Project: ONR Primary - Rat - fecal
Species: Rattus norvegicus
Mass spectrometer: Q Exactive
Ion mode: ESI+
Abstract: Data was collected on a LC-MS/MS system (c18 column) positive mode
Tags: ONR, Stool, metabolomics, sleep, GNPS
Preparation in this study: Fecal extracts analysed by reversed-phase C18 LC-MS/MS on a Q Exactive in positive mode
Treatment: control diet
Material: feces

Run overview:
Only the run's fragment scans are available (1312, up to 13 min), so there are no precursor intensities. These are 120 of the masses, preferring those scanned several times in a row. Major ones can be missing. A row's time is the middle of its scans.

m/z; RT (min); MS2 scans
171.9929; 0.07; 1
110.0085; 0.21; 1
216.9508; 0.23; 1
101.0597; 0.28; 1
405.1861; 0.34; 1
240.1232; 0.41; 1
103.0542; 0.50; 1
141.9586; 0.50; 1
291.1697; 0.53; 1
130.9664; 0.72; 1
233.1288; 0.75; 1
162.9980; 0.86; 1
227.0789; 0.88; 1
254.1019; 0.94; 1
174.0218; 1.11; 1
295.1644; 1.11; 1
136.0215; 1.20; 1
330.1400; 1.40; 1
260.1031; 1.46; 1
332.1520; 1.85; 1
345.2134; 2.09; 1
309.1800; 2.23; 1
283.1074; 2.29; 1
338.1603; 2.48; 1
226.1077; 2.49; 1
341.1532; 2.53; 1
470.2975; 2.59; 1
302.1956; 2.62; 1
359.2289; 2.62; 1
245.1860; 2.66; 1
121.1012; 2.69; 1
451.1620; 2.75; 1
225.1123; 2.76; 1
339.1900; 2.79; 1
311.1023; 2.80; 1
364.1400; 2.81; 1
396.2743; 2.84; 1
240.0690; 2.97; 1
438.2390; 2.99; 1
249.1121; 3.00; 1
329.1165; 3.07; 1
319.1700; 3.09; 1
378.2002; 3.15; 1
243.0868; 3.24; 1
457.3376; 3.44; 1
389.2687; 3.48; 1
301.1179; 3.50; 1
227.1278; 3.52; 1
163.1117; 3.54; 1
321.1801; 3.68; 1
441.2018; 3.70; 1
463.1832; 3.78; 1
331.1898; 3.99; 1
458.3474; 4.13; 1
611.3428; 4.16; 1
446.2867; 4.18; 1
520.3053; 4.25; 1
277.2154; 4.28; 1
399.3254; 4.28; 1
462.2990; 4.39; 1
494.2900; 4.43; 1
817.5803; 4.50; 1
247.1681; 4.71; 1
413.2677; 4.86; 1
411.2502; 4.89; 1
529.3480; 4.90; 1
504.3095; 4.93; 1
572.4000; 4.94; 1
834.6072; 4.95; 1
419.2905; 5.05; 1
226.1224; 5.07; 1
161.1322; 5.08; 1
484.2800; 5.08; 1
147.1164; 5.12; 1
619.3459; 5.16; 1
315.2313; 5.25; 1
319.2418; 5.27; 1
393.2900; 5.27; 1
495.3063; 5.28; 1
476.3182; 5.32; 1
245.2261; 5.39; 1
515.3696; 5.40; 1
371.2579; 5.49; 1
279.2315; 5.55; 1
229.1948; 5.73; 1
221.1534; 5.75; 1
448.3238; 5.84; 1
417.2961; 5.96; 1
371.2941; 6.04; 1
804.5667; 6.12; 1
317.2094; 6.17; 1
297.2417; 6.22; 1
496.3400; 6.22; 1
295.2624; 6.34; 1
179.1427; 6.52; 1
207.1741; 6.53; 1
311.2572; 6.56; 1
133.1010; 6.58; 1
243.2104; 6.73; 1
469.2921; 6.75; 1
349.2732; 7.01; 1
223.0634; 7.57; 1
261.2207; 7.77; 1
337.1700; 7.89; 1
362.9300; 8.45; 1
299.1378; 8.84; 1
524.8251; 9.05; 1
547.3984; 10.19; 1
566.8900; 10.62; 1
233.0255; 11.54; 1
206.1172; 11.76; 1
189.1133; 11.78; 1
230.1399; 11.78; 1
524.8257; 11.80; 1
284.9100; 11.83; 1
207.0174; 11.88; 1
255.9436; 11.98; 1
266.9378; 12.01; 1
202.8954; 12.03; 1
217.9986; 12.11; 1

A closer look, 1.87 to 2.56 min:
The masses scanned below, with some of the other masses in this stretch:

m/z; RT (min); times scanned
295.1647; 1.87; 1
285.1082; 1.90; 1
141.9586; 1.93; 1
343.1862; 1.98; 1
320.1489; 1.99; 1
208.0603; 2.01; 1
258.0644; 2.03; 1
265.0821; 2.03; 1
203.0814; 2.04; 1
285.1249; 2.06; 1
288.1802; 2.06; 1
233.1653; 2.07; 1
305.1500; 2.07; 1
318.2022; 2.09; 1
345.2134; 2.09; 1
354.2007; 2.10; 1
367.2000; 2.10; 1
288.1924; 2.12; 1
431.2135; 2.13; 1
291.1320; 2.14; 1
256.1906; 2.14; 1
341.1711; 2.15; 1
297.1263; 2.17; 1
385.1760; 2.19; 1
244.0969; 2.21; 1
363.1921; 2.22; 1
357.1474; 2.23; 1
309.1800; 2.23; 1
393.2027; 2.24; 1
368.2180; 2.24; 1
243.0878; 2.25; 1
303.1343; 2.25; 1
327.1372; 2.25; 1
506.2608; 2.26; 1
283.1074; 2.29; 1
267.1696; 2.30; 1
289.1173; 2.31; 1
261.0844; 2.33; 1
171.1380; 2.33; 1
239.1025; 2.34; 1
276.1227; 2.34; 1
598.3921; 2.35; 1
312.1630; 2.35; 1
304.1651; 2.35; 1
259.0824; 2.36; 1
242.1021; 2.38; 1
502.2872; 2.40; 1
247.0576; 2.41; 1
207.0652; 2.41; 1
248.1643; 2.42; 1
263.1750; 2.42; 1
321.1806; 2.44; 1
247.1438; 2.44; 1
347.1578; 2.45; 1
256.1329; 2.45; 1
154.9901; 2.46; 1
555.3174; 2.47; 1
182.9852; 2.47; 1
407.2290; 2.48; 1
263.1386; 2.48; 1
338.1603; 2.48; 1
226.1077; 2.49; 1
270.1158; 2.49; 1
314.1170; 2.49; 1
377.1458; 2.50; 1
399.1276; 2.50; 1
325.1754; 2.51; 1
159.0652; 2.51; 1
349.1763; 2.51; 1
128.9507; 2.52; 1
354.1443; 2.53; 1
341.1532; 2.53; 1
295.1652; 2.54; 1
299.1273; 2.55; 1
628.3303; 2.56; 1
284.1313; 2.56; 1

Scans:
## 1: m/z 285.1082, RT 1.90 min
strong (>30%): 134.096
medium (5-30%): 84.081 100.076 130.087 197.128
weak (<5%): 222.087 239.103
Formula only (level 4): C12H16N2O6, [M+H]+.
Peak assignments: 84.081 = C5H10N+ | 100.076 = C5H10NO+ | 130.087 = C6H12NO2+ | 134.096 = C9H12N+ | 197.128 = C10H17N2O2+ (loss of C2O4) | 239.103 = C11H15N2O4+ (loss of CH2O2)

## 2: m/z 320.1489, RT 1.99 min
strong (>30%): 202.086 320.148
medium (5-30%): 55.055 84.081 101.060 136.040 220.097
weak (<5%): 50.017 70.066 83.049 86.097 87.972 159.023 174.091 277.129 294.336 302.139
Ion formula probably C17H22NO5+.
Peak assignments: 55.055 = C4H7+ | 70.066 = C4H8N+ | 83.049 = C5H7O+ | 84.081 = C5H10N+ | 86.097 = C5H12N+ | 101.060 = C5H9O2+ | 136.040 = C7H6NO2+ | 174.091 = C11H12NO+ | 202.086 = C12H12NO2+ | 220.097 = C12H14NO3+ | 302.139 = C17H20NO4+ (loss of H2O) | 320.148 = C17H22NO5+ (precursor)

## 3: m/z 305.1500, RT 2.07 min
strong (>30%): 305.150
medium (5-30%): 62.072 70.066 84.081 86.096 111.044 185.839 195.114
Ion formula probably C16H21N2O4+. This scan alone may not settle the call.
Peak assignments: 70.066 = C4H8N+ | 84.081 = C5H10N+ | 86.096 = C5H12N+ | 111.044 = C6H7O2+ | 195.114 = C10H15N2O2+ | 305.150 = C16H21N2O4+ (precursor)

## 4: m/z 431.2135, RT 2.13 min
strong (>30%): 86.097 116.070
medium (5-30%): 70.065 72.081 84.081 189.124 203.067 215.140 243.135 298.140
C18H31N4O8+; most likely C18H30N4O8 as [M+H]+. No structure assigned.
Ranked candidates for C18H30N4O8 [M+H]+: 0.09 CC(C)CC(NC(=O)C(CC(=O)O)NC(=O)C(N)CO)C(=O)N1CCCC1C(=O)O (in silico) | 0.03 CCC(C)C(NC(=O)C(CC(=O)O)NC(=O)C(N)CO)C(=O)N1CCCC1C(=O)O (in silico) | 0.88 not listed
Peak assignments: 70.065 = C4H8N+ | 72.081 = C4H10N+ | 84.081 = C5H10N+ | 86.097 = C5H12N+ | 116.070 = C5H10NO2+ | 189.124 = C8H17N2O3+ | 203.067 = C7H11N2O5+ | 215.140 = C10H19N2O3+ | 243.135 = C11H19N2O4+ | 298.140 = C13H20N3O5+

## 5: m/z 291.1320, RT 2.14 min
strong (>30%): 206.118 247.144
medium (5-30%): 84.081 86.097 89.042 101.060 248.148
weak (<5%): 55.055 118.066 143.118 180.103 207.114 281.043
Small ions: 101.060 C5H9O2+, 86.097 C5H12N+, 84.081 C5H10N+.

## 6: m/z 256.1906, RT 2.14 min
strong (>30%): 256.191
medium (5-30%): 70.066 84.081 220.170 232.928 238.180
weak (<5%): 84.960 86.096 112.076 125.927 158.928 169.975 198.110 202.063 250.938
Composition C14H26NO3+; not identified further.
Peak assignments: 70.066 = C4H8N+ | 84.081 = C5H10N+ | 86.096 = C5H12N+ | 112.076 = C6H10NO+ | 220.170 = C14H22NO+ (loss of 2 H2O) | 238.180 = C14H24NO2+ (loss of H2O) | 256.191 = C14H26NO3+ (precursor)

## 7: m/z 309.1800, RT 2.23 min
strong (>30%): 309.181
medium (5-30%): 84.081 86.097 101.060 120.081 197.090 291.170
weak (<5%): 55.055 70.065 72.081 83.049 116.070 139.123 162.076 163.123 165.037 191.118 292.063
Ion formula probably C16H25N2O4+.
Peak assignments: 55.055 = C4H7+ | 70.065 = C4H8N+ | 72.081 = C4H10N+ | 83.049 = C5H7O+ | 84.081 = C5H10N+ | 86.097 = C5H12N+ | 101.060 = C5H9O2+ | 116.070 = C5H10NO2+ | 120.081 = C8H10N+ | 139.123 = C8H15N2+ | 162.076 = C6H12NO4+ | 163.123 = C10H15N2+ | 191.118 = C11H15N2O+ | 291.170 = C16H23N2O3+ (loss of H2O) | 309.181 = C16H25N2O4+ (precursor)

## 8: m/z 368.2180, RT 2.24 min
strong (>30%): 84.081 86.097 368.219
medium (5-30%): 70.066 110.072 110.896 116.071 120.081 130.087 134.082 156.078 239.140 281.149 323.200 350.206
Best formula C18H29N3O5 as [M+H]+; not identified further.
Peak assignments: 70.066 = C4H8N+ | 84.081 = C5H10N+ | 86.097 = C5H12N+ | 110.072 = C5H8N3+ | 116.071 = C5H10NO2+ | 120.081 = C8H10N+ | 130.087 = C6H12NO2+ | 156.078 = C6H10N3O2+ | 239.140 = C12H19N2O3+ | 281.149 = C14H21N2O4+ (loss of C4H9NO) | 368.219 = C18H30N3O5+ (precursor)

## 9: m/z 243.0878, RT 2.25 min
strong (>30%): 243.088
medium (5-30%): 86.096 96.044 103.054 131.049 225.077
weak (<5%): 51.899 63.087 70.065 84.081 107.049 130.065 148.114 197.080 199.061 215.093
Ion formula probably C12H11N4O2+.
Peak assignments: 96.044 = C5H6NO+ | 103.054 = C8H7+ | 107.049 = C7H7O+ | 130.065 = C9H8N+ | 131.049 = C9H7O+ | 199.061 = C10H7N4O+ (loss of C2H4O) | 215.093 = C11H11N4O+ (loss of CO) | 225.077 = C12H9N4O+ (loss of H2O) | 243.088 = C12H11N4O2+ (precursor)

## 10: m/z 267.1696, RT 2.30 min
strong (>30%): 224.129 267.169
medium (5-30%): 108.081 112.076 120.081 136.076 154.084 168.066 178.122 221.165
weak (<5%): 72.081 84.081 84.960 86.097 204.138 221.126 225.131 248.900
Ion formula probably C14H23N2O3+.
Peak assignments: 72.081 = C4H10N+ | 84.081 = C5H10N+ | 86.097 = C5H12N+ | 108.081 = C7H10N+ | 112.076 = C6H10NO+ | 120.081 = C8H10N+ | 136.076 = C8H10NO+ | 168.066 = C8H10NO3+ (loss of C6H13N) | 178.122 = C11H16NO+ (loss of C3H7NO2) | 204.138 = C13H18NO+ (loss of CH5NO2) | 221.165 = C13H21N2O+ (loss of CH2O2) | 224.129 = C12H18NO3+ (loss of C2H5N) | 267.169 = C14H23N2O3+ (precursor)

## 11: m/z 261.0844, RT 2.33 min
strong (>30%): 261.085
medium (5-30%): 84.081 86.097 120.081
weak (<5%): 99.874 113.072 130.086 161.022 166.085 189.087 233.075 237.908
Composition C11H14N2NaO4+; not identified further. Another ion of the same compound would help confirm this.
Peak assignments: 84.081 = C5H10N+ | 86.097 = C5H12N+ | 113.072 = C5H9N2O+ | 120.081 = C8H10N+ | 130.086 = C6H12NO2+ | 189.087 = C7H13N2O4+ (loss of C4HNa) | 261.085 = C11H14N2NaO4+ (precursor)

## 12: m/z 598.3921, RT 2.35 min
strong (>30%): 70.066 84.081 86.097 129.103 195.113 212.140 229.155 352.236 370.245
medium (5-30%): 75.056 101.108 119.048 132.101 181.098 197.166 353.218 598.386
Small ions: 129.103 C6H13N2O+, 101.108 C5H13N2+, 86.097 C5H12N+, 84.081 C5H10N+, 75.056 C2H7N2O+, 70.066 C4H8N+.

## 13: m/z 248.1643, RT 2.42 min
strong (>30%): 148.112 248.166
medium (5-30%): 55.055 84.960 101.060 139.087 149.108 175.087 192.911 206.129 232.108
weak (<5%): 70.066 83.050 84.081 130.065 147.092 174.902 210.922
Ion formula probably C15H22NO2+.

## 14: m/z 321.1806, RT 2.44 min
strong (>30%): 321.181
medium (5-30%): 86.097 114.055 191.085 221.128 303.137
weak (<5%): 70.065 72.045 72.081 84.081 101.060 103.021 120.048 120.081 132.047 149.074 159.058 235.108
Small ions: 120.081 C8H10N+, 114.055 C5H8NO2+, 86.097 C5H12N+, 84.081 C5H10N+, 72.081 C4H10N+, 70.065 C4H8N+.

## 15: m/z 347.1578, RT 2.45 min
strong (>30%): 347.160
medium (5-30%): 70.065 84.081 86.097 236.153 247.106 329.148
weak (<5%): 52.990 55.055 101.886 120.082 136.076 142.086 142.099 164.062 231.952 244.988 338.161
Ion formula probably C16H24N2NaO5+. Another ion of the same compound would help confirm this.
Peak assignments: 55.055 = C4H7+ | 70.065 = C4H8N+ | 84.081 = C5H10N+ | 86.097 = C5H12N+ | 120.082 = C8H10N+ | 136.076 = C8H10NO+ | 142.086 = C7H12NO2+ | 164.062 = C13H8+• | 236.153 = C13H20N2O2+• | 247.106 = C11H16N2NaO3+ | 329.148 = C16H22N2NaO4+ (loss of H2O) | 347.160 = C16H24N2NaO5+ (precursor)

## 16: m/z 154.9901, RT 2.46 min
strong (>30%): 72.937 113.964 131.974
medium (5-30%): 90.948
Likely inorganic or metal-containing ion.

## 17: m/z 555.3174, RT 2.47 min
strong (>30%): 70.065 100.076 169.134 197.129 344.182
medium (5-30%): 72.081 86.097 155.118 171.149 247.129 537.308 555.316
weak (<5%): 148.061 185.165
Ion formula probably C30H43N4O6+.
Peak assignments: 70.065 = C4H8N+ | 72.081 = C4H10N+ | 86.097 = C5H12N+ | 100.076 = C5H10NO+ | 148.061 = C5H10NO4+ | 155.118 = C8H15N2O+ | 169.134 = C9H17N2O+ | 171.149 = C9H19N2O+ | 185.165 = C10H21N2O+ | 197.129 = C10H17N2O2+ | 247.129 = C10H19N2O5+ | 344.182 = C15H26N3O6+ | 537.308 = C30H41N4O5+ (loss of H2O) | 555.316 = C30H43N4O6+ (precursor)

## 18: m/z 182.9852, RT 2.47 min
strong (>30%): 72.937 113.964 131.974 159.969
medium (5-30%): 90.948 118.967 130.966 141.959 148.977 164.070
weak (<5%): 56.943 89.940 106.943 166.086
Likely inorganic or metal-containing ion.

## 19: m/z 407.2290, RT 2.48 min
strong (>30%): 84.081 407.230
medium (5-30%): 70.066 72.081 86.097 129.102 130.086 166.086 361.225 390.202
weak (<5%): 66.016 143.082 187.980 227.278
Ion formula probably C20H31N4O5+. The call may need more than this one scan.
Ranked candidates for C20H30N4O5 [M+H]+: 0.26 Ile-Gln-Phe, CCC(C)C(N)C(=O)NC(CCC(N)=O)C(=O)NC(Cc1ccccc1)C(=O)O | 0.08 Leu-Gln-Phe, CC(C)CC(N)C(=O)NC(CCC(N)=O)C(=O)NC(Cc1ccccc1)C(=O)O | 0.66 not listed
Peak assignments: 70.066 = C4H8N+ | 72.081 = C4H10N+ | 84.081 = C5H10N+ | 86.097 = C5H12N+ | 129.102 = C6H13N2O+ | 130.086 = C6H12NO2+ | 143.082 = C6H11N2O2+ | 166.086 = C9H12NO2+ | 361.225 = C19H29N4O3+ (loss of CH2O2) | 390.202 = C20H28N3O5+ (loss of NH3) | 407.230 = C20H31N4O5+ (precursor)

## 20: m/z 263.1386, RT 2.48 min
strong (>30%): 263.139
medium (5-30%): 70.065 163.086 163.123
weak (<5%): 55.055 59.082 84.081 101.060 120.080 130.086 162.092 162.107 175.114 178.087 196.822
Ion formula probably C14H19N2O3+.
Peak assignments: 55.055 = C4H7+ | 70.065 = C4H8N+ | 84.081 = C5H10N+ | 101.060 = C5H9O2+ | 120.080 = C8H10N+ | 130.086 = C6H12NO2+ | 162.092 = C10H12NO+ | 163.086 = C9H11N2O+ | 163.123 = C10H15N2+ | 178.087 = C10H12NO2+ (loss of C4H7NO) | 263.139 = C14H19N2O3+ (precursor)

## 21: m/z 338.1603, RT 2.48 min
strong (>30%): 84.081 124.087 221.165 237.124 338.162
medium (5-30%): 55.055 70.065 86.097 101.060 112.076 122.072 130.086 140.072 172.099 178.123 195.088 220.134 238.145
Ion formula probably C17H24NO6+. The call may need more than this one scan.

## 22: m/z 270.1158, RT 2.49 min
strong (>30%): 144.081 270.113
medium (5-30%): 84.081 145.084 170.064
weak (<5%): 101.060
Candidate ion formulas, none certain: C13H20NO3S+, score 0.50. Top candidate: [M+H]+ of C13H19NO3S. Assuming C13H20NO3S+: assigned product ions: 170.064 C8H12NOS+, 144.081 C10H10N+, 101.060 C5H9O2+, 84.081 C5H10N+.

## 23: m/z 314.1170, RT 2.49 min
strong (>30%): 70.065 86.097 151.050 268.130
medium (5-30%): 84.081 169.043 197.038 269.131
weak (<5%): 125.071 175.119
Candidate ion formulas, none certain: C13H20N3O4S+, score 0.68. Top candidate: [M+H]+ of C13H19N3O4S. Assuming C13H20N3O4S+: fragments: 268.130 C12H18N3O4+, 197.038 C8H9N2O2S+, 169.043 C7H9N2OS+, 151.050 C7H7N2O2+, 125.071 C6H9N2O+, 86.097 C5H12N+, 84.081 C5H10N+, 70.065 C4H8N+.

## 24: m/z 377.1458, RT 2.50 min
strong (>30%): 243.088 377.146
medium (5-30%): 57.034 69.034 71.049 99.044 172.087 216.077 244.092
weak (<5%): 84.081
Putatively Riboflavin (C17H20N4O6, [M+H]+): Cc1cc2nc3c(O)nc(=O)nc-3n(CC(O)C(O)C(O)CO)c2cc1C.
Peak assignments: 57.034 = C3H5O+ | 69.034 = C4H5O+ | 71.049 = C4H7O+ | 99.044 = C5H7O2+ | 172.087 = C10H10N3+ | 216.077 = C11H10N3O2+ | 243.088 = C12H11N4O2+ from *n1c2nc(=O)nc(O)c-2nc2cc(C)c(C)cc21 | 377.146 = C17H21N4O6+ (precursor)

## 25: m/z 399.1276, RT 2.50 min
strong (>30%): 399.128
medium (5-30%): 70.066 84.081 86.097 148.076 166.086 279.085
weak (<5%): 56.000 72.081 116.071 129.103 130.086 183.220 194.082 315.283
Comes out with scan 24, and together they fit one molecule, C17H20N4O6, as [M+H]+ there and [M+Na]+ here. [M+Na]+ of C17H20N4O6; best candidate, uncertain: Riboflavin, Cc1cc2nc3c(=O)[nH]c(=O)nc-3n(CC(O)C(O)C(O)CO)c2cc1C. Likely class: Pteridines and derivatives.
Ranked candidates for C17H20N4O6 [M+Na]+: 0.61 Riboflavin, Cc1cc2nc3c(=O)[nH]c(=O)nc-3n(CC(O)C(O)C(O)CO)c2cc1C | 0.07 Cc1cc(CC(O)C(O)C(O)CO)c2nc3[nH]c(=O)[nH]c(=O)c3nc2c1C | 0.07 Cc1cc2nc3[nH]c(=O)n(CC(O)C(O)C(O)CO)c(=O)c3nc2cc1C | 0.06 Cc1cc2nc(-c3nnco3)c(=O)n(CC(O)C(O)C(O)CO)c2cc1C | 0.04 Cc1cc2nc3c(=O)[nH]c(=O)[nH]c3nc2cc1CCC(O)C(O)C(O)CO | 0.15 not listed
Peak assignments: 70.066 = C4H8N+ | 72.081 = C4H10N+ | 84.081 = C5H10N+ | 86.097 = C5H12N+ | 116.071 = C5H10NO2+ | 129.103 = C6H13N2O+ | 130.086 = C6H12NO2+ | 148.076 = C9H10NO+ | 166.086 = C9H12NO2+ | 194.082 = C10H12NO3+ | 399.128 = C17H20N4NaO6+ (precursor)

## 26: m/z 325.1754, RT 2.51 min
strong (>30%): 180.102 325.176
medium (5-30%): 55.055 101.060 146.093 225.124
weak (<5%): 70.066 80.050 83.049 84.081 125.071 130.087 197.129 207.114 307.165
Ion formula probably C16H25N2O5+. This scan alone may not settle the call.
Peak assignments: 55.055 = C4H7+ | 70.066 = C4H8N+ | 80.050 = C5H6N+ | 83.049 = C5H7O+ | 84.081 = C5H10N+ | 101.060 = C5H9O2+ | 125.071 = C6H9N2O+ | 130.087 = C6H12NO2+ | 180.102 = C10H14NO2+ | 197.129 = C10H17N2O2+ | 207.114 = C11H15N2O2+ | 225.124 = C11H17N2O3+ | 307.165 = C16H23N2O4+ (loss of H2O) | 325.176 = C16H25N2O5+ (precursor)

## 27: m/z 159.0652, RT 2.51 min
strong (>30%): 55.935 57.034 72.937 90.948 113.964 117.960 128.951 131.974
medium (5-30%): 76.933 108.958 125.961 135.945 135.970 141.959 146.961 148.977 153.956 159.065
Ion formula probably C7H11O4+. This scan alone may not settle the call. Some main peaks are unassigned, so the spectrum may be mixed.

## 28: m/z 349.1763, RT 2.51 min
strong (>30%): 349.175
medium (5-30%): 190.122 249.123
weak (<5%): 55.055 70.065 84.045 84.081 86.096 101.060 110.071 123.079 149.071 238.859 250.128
Ion formula probably C18H25N2O5+. The call may need more than this one scan.
Peak assignments: 55.055 = C4H7+ | 70.065 = C4H8N+ | 84.045 = C4H6NO+ | 84.081 = C5H10N+ | 86.096 = C5H12N+ | 101.060 = C5H9O2+ | 149.071 = C8H9N2O+ | 190.122 = C12H16NO+ | 249.123 = C13H17N2O3+ | 349.175 = C18H25N2O5+ (precursor)

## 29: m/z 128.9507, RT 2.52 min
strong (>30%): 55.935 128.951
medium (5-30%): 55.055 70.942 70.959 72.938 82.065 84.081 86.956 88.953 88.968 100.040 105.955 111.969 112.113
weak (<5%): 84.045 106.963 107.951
Likely inorganic or metal-containing ion.

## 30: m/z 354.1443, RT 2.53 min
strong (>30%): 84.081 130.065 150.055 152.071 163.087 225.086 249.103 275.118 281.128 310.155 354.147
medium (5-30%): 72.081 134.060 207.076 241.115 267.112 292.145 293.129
Candidate ion formulas, none certain: C19H20N3O4+, score 0.75. Top candidate: [M+H]+ of C19H19N3O4. Assuming C19H20N3O4+: peaks explained: 310.155 C18H20N3O2+, 293.129 C18H17N2O2+, 292.145 C18H18N3O+, 281.128 C17H17N2O2+, 275.118 C18H15N2O+, 267.112 C16H15N2O2+, 249.103 C16H13N2O+, 207.076 C10H11N2O3+, 163.087 C9H11N2O+, 152.071 C8H10NO2+, 150.055 C8H8NO2+, 134.060 C8H8NO+, 130.065 C9H8N+, 84.081 C5H10N+, 72.081 C4H10N+. Neutral losses: CO2 to 310.155.

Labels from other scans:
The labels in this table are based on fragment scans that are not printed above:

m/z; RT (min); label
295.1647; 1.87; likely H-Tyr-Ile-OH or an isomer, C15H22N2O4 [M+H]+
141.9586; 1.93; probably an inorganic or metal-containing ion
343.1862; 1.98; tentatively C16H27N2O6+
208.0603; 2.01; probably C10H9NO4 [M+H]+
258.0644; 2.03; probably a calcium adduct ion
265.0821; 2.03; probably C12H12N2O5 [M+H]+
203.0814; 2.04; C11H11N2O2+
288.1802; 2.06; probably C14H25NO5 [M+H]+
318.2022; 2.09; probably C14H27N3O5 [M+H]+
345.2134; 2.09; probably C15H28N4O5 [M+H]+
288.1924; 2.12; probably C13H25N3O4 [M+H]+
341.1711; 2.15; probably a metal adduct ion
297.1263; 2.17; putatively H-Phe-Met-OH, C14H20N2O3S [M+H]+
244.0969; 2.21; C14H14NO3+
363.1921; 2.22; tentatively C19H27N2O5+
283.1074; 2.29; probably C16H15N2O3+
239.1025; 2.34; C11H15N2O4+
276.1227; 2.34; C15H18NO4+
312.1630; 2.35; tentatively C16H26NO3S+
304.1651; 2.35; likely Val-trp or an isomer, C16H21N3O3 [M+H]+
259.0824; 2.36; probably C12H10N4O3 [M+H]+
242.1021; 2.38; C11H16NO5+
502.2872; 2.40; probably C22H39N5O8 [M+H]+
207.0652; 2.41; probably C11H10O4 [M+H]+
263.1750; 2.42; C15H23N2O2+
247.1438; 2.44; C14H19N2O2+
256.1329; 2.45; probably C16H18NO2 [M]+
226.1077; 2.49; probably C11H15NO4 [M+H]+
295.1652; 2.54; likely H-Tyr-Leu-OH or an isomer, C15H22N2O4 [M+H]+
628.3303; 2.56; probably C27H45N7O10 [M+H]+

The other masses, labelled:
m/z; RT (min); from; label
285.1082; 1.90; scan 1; probably C12H16N2O6 [M+H]+
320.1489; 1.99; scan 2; tentatively C17H22NO5+
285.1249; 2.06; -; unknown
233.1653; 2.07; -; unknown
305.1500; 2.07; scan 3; tentatively C16H21N2O4+
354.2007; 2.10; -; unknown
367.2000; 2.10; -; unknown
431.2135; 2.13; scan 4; probably C18H30N4O8 [M+H]+
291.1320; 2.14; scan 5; unknown
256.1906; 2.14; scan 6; C14H26NO3+
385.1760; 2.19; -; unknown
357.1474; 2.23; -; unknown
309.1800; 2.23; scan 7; tentatively C16H25N2O4+
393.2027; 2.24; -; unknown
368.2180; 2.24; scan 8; probably C18H29N3O5 [M+H]+
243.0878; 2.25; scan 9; tentatively C12H11N4O2+
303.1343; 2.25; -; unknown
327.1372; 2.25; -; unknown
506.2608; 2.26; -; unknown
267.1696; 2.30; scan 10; tentatively C14H23N2O3+
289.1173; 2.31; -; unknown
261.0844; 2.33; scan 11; probably C11H14N2NaO4+
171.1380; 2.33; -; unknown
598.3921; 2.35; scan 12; unknown
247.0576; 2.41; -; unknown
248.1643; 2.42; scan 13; tentatively C15H22NO2+
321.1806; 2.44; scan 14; unknown
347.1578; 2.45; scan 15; tentatively C16H24N2NaO5+
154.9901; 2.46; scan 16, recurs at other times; probably an inorganic or metal-containing ion (perhaps background, or a peak's tail)
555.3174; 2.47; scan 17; tentatively C30H43N4O6+
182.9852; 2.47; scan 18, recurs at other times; probably an inorganic or metal-containing ion (perhaps background, or a peak's tail)
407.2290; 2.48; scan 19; tentatively C20H31N4O5+
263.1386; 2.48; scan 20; tentatively C14H19N2O3+
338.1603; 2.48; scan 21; tentatively C17H24NO6+
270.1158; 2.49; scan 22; unknown
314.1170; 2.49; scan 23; unknown
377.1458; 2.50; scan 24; putatively Riboflavin, C17H20N4O6 [M+H]+
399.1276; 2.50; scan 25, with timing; probably [M+Na]+ of the molecule that gives 377.1458 (putatively Riboflavin)
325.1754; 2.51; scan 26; tentatively C16H25N2O5+
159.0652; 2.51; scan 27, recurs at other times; tentatively C7H11O4+ (the spectrum may be mixed) (perhaps background, or a peak's tail)
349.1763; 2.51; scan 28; tentatively C18H25N2O5+
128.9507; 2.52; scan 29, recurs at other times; probably an inorganic or metal-containing ion (perhaps background, or a peak's tail)
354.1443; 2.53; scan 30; unknown
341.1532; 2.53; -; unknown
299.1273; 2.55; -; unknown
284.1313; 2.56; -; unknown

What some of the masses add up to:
- At 2.50 min, 2 masses probably come from one molecule, putatively Riboflavin (C17H20N4O6): 377.1458 [M+H]+ and 399.1276 [M+Na]+.